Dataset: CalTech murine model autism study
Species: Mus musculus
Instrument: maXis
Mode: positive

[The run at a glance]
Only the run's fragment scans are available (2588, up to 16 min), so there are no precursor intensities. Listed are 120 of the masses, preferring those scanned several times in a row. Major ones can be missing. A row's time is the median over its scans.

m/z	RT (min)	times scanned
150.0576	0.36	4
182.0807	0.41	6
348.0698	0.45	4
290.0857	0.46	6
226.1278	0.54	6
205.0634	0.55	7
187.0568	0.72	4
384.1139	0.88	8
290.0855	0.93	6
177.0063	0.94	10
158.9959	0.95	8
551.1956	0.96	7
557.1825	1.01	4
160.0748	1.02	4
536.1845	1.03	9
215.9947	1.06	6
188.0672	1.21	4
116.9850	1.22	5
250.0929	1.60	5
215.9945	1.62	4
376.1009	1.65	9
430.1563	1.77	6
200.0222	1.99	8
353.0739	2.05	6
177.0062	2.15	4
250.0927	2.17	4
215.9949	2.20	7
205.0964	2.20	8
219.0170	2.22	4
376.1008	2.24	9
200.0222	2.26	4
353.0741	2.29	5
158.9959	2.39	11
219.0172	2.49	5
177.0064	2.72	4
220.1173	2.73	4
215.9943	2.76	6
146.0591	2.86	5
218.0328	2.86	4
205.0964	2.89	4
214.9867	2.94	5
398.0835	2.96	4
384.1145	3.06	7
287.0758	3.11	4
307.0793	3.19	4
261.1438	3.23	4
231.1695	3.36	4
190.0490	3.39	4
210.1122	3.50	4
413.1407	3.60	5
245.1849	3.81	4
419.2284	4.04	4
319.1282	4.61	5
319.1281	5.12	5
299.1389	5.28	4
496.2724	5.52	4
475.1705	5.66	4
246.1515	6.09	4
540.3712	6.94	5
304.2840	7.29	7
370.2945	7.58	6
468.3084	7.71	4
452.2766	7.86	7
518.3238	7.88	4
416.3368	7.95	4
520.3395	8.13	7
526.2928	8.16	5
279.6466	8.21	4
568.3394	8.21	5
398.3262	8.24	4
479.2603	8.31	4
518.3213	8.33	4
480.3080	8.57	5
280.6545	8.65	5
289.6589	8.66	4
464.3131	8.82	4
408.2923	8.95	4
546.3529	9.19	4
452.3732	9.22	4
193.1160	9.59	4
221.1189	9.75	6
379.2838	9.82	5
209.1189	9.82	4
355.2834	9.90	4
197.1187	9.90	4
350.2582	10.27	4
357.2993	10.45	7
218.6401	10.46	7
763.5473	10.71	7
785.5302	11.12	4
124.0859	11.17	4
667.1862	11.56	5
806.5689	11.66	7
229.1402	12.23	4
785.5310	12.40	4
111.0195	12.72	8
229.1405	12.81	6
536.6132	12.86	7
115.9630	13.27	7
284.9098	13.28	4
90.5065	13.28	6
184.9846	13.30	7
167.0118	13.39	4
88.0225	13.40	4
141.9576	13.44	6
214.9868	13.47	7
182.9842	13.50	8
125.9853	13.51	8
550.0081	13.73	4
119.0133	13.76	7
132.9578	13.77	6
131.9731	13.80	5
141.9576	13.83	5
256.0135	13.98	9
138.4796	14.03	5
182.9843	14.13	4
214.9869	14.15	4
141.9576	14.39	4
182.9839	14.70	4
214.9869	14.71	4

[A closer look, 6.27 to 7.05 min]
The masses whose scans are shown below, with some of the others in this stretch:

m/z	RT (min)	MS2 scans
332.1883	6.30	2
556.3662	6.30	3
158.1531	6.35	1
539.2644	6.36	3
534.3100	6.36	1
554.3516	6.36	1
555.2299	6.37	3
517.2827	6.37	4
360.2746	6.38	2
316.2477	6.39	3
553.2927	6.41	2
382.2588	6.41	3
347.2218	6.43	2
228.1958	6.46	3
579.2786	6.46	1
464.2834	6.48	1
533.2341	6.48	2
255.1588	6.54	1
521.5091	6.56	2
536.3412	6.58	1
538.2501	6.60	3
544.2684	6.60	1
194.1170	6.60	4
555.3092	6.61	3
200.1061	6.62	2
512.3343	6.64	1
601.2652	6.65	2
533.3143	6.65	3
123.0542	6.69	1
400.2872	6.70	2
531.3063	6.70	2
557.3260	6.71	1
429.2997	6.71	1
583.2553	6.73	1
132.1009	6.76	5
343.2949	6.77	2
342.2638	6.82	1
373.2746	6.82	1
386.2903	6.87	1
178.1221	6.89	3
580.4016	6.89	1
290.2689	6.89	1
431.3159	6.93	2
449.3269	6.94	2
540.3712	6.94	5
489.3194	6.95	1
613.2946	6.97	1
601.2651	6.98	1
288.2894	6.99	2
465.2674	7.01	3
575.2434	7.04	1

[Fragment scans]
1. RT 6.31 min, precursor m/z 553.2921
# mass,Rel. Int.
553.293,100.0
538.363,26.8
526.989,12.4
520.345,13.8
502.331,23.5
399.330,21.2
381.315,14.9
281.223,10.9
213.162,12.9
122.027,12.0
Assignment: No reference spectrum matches. No confident formula.

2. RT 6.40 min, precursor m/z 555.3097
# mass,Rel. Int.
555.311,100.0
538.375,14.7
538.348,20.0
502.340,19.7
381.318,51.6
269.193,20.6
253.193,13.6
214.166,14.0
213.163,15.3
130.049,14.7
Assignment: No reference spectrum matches. No confident formula. By mass alone: 130.049 C5H8NO3+.

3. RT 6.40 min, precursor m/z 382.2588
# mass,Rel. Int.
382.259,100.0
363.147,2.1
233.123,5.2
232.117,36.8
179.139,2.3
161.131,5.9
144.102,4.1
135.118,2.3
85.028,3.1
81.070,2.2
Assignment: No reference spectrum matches. Candidate ion formulas, none certain: C21H36NO5+ 0.25. By mass alone: 85.028 C4H5O2+.

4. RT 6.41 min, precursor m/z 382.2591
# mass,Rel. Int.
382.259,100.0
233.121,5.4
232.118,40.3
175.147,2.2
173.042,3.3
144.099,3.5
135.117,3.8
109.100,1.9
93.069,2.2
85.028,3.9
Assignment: Tentative composition C21H36NO5+. This scan alone may not settle the call.

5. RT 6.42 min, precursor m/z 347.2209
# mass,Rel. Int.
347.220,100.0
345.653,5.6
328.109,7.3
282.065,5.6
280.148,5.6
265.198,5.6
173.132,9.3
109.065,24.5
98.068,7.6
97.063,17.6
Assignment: Tentative composition C21H31O4+.

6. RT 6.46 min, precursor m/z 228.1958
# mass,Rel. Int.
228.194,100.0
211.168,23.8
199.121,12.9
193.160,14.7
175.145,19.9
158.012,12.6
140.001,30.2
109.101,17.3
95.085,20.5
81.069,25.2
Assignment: Tentative composition C13H26NO2+.

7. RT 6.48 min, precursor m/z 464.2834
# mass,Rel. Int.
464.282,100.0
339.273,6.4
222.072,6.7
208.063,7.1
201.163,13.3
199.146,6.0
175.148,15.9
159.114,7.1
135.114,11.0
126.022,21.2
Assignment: Composition C26H42NO4S+; not identified further. This scan alone may not settle the call.

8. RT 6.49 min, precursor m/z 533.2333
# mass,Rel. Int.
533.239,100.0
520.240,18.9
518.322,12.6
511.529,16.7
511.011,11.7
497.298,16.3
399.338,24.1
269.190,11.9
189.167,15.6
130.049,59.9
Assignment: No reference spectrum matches. No confident formula. By mass alone: 130.049 C5H8NO3+.

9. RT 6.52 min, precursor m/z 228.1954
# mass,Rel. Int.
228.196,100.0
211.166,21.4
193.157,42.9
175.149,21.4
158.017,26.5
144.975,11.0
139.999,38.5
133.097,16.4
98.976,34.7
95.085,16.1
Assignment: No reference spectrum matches. No confident formula. Precursor loses H2O + NH3 to 193.157. By mass alone: 95.085 C7H11+.

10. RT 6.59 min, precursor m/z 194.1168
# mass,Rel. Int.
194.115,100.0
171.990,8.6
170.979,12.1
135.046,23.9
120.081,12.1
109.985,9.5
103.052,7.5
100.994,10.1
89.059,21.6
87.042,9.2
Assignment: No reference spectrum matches. No confident formula. Precursor loses C3H9NO2 to 103.052. By mass alone: 89.059 C4H9O2+.

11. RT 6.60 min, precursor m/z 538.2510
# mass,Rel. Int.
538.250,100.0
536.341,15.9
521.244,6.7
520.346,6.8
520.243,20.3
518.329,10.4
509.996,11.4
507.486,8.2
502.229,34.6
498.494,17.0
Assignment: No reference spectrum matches. No confident formula. Precursor loses 2 H2O to 502.229.

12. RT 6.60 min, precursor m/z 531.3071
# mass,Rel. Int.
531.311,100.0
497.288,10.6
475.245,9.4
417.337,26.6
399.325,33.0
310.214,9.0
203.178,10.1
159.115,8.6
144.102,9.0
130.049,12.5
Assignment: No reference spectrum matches. No confident formula. By mass alone: 130.049 C5H8NO3+.

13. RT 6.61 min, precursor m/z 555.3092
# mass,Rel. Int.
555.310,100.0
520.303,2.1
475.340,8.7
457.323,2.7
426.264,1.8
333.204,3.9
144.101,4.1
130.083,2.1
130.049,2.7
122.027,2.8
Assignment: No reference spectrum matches. No confident formula. Precursor loses HPO3 to 475.340, C5H7NO3 to 426.264. By mass alone: 144.101 C7H14NO2+, 130.049 C5H8NO3+.

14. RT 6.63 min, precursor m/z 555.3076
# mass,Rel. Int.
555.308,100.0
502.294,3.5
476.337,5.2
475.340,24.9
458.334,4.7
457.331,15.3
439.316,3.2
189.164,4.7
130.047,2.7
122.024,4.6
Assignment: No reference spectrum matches. No confident formula. Precursor loses HPO3 to 475.340.

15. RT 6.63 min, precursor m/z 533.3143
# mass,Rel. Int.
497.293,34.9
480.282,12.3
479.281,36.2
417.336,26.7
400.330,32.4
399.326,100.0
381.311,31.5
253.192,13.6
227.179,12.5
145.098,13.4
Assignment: Tentatively 5b-Cyprinol sulfate, CC(CCCC(CO)COS(=O)(=O)O)C1CCC2C3C(O)CC4CC(O)CCC4(C)C3CC(O)C12C or a related isomer (C27H48O8S, [M+H]+). Estimated probability 0.66. Likely class: Steroids and steroid derivatives.
Annotated peaks: 227.179: C17H23+ | 399.326: C24H47O2S+ | 417.336: C24H49O3S+ | 479.281: C27H43O5S+

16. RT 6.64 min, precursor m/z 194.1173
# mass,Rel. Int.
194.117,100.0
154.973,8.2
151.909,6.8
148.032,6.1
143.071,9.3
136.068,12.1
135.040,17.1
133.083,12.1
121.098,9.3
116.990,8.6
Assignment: Tentative composition C11H16NO2+.

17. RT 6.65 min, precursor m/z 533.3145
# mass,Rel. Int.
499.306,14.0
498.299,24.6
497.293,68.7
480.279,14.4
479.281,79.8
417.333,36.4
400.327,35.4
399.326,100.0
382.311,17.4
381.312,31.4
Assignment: Tentatively 5b-Cyprinol sulfate, CC(CCCC(CO)COS(=O)(=O)O)C1CCC2C3C(O)CC4CC(O)CCC4(C)C3CC(O)C12C or a related isomer (C27H48O8S, [M+H]+).

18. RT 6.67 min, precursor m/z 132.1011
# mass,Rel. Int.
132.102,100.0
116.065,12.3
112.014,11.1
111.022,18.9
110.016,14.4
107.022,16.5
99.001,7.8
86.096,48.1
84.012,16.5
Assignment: Composition C6H14NO2+; not identified further. This scan alone may not settle the call.

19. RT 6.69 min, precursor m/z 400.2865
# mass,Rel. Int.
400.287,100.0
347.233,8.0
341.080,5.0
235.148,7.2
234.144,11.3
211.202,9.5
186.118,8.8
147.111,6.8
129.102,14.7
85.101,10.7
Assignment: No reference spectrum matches. No confident formula. By mass alone: 147.111 C6H15N2O2+.

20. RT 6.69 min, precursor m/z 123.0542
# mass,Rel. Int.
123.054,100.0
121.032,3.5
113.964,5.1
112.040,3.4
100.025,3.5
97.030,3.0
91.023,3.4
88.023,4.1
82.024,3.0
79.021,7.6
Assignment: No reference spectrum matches. No confident formula.

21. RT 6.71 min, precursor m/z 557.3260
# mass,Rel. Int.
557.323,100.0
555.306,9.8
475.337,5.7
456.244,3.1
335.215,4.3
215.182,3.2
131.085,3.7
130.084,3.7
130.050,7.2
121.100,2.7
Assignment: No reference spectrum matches. No confident formula. By mass alone: 131.085 C10H11+, 130.050 C5H8NO3+, 121.100 C9H13+.

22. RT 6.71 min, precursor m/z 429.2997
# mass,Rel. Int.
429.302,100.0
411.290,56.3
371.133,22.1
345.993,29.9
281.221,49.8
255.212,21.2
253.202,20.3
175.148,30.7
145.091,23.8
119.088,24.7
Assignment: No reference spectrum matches. No confident formula.

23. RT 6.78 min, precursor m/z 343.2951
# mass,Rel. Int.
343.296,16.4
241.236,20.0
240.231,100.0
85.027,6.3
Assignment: Composition C19H39N2O3+; not identified further. Estimated probability 0.98. Likely class: Carboxylic acids and derivatives. This scan alone may not settle the call.
Annotated peaks: 85.027: C4H5O2+ | 240.231: C15H30NO+ | 343.296: precursor

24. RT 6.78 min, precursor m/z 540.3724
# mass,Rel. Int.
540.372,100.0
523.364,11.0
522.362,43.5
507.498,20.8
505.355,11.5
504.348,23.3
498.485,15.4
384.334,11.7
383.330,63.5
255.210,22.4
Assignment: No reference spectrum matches. No confident formula. Precursor loses H2O to 522.362, 2 H2O to 504.348.

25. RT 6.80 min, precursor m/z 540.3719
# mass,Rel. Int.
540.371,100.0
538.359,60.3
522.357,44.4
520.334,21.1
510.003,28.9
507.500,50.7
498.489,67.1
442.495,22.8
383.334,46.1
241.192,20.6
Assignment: Tentative composition C30H54NO5S+. This scan alone may not settle the call.

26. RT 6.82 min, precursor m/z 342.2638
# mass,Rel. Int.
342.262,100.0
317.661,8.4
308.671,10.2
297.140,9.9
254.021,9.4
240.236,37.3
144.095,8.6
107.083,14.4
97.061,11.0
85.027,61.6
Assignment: Tentative composition C19H36NO4+.

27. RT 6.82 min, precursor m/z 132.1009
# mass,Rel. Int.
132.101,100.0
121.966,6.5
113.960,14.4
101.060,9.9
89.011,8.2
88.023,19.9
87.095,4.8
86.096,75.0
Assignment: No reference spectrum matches. No confident formula. Precursor loses CH2O2 to 86.096. By mass alone: 86.096 C5H12N+.

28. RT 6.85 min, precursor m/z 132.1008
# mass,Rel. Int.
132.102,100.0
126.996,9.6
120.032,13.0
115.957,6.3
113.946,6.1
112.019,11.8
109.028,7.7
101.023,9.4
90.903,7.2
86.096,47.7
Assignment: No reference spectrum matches. No confident formula. Precursor loses CH2O2 to 86.096. By mass alone: 86.096 C5H12N+.

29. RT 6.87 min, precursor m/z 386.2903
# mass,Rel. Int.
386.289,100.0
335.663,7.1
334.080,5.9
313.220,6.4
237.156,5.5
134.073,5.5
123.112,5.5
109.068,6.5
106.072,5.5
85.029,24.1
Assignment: Tentative composition C21H40NO5+. This scan alone may not settle the call.

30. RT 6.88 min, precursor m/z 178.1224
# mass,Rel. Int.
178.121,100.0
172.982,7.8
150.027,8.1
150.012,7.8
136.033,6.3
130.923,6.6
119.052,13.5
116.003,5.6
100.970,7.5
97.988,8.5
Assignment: Tentative composition C11H16NO+. This scan alone may not settle the call.

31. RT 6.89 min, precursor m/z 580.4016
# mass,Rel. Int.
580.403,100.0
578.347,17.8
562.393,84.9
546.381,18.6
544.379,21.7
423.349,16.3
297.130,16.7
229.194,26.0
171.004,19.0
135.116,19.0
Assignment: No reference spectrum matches. No confident formula. Precursor loses 2 H2O to 544.379. By mass alone: 135.116 C10H15+.

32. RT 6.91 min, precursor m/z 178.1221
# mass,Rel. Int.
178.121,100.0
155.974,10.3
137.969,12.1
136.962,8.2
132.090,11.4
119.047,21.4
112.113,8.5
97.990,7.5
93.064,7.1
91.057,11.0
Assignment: Tentative composition C11H16NO+.

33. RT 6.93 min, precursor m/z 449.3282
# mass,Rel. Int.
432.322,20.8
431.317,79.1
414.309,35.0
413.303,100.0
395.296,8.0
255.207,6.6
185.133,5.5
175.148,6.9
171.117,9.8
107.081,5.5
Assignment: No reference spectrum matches. No confident formula. Precursor loses H2O to 431.317. By mass alone: 107.081 C3H11N2O2+.

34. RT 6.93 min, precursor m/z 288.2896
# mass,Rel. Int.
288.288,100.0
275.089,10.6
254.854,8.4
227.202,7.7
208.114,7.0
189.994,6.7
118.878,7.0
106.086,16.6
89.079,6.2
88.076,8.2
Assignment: Tentative composition C17H38NO2+.

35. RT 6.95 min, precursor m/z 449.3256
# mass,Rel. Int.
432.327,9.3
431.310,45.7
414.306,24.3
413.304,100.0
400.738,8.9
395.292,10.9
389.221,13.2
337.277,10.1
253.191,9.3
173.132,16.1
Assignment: Composition C27H45O5+; not identified further. Estimated probability 0.92.
Annotated peaks: 173.132: C13H17+ | 395.292: C27H39O2+ | 413.304: C27H41O3+

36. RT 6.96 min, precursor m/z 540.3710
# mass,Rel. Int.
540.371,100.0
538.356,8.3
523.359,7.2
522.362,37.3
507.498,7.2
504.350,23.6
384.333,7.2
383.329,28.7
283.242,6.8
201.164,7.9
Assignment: Tentative composition C30H54NO5S+.

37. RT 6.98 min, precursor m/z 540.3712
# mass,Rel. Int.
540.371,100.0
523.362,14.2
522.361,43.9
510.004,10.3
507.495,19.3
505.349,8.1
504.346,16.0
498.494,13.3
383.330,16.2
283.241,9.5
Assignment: Tentative composition C30H54NO5S+. This scan alone may not settle the call.

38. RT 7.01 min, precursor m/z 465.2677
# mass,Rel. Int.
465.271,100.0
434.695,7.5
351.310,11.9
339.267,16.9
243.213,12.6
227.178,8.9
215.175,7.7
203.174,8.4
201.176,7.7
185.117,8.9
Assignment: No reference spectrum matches. No confident formula.

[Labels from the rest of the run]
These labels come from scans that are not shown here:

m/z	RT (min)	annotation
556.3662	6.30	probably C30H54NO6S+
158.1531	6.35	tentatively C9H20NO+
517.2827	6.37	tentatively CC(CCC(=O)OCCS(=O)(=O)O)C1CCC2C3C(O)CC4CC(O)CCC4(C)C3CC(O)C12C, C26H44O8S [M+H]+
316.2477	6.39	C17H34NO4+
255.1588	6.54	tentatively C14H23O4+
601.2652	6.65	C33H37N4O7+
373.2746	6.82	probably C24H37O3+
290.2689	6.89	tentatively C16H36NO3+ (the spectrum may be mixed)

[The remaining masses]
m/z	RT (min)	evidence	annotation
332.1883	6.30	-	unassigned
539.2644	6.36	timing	probably [M+Na]+ of the molecule that gives 517.2827 (C26H44O8S)
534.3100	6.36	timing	probably [M+NH4]+ of the molecule that gives 517.2827 (C26H44O8S)
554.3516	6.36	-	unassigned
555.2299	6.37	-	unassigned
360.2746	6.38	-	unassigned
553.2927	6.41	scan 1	unassigned
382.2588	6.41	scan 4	tentatively C21H36NO5+
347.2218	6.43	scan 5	tentatively C21H31O4+
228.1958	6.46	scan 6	tentatively C13H26NO2+
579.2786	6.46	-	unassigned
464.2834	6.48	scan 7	probably C26H42NO4S+
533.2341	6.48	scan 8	unassigned
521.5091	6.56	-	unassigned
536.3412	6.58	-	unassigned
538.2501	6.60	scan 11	unassigned
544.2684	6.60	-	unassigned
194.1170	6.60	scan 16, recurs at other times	tentatively C11H16NO2+ (perhaps background, or a peak's tail)
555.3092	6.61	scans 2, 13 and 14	unassigned
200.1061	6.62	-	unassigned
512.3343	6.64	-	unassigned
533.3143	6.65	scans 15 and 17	tentatively 5b-Cyprinol sulfate or an isomer, C27H48O8S [M+H]+
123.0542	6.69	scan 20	unassigned
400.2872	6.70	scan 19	unassigned
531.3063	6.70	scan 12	unassigned
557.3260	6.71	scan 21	unassigned
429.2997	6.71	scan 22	unassigned
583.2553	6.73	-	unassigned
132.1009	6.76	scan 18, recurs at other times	probably C6H14NO2+ (perhaps background, or a peak's tail)
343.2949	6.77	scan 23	probably C19H39N2O3+
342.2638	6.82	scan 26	tentatively C19H36NO4+
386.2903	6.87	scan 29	tentatively C21H40NO5+
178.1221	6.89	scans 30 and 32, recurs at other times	tentatively C11H16NO+ (perhaps background, or a peak's tail)
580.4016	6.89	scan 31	unassigned
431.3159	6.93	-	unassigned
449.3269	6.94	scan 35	C27H45O5+
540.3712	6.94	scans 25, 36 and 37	tentatively C30H54NO5S+
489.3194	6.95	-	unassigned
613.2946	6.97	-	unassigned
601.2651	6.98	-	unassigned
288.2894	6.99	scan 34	tentatively C17H38NO2+
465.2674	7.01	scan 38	unassigned
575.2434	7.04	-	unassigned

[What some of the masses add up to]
- At 6.37 min, 3 masses probably come from one molecule, tentatively CC(CCC(=O)OCCS(=O)(=O)O)C1CCC2C3C(O)CC4CC(O)CCC4(C)C3CC(O)C12C (C26H44O8S): 517.2827 [M+H]+, 539.2644 [M+Na]+ and 534.3100 [M+NH4]+.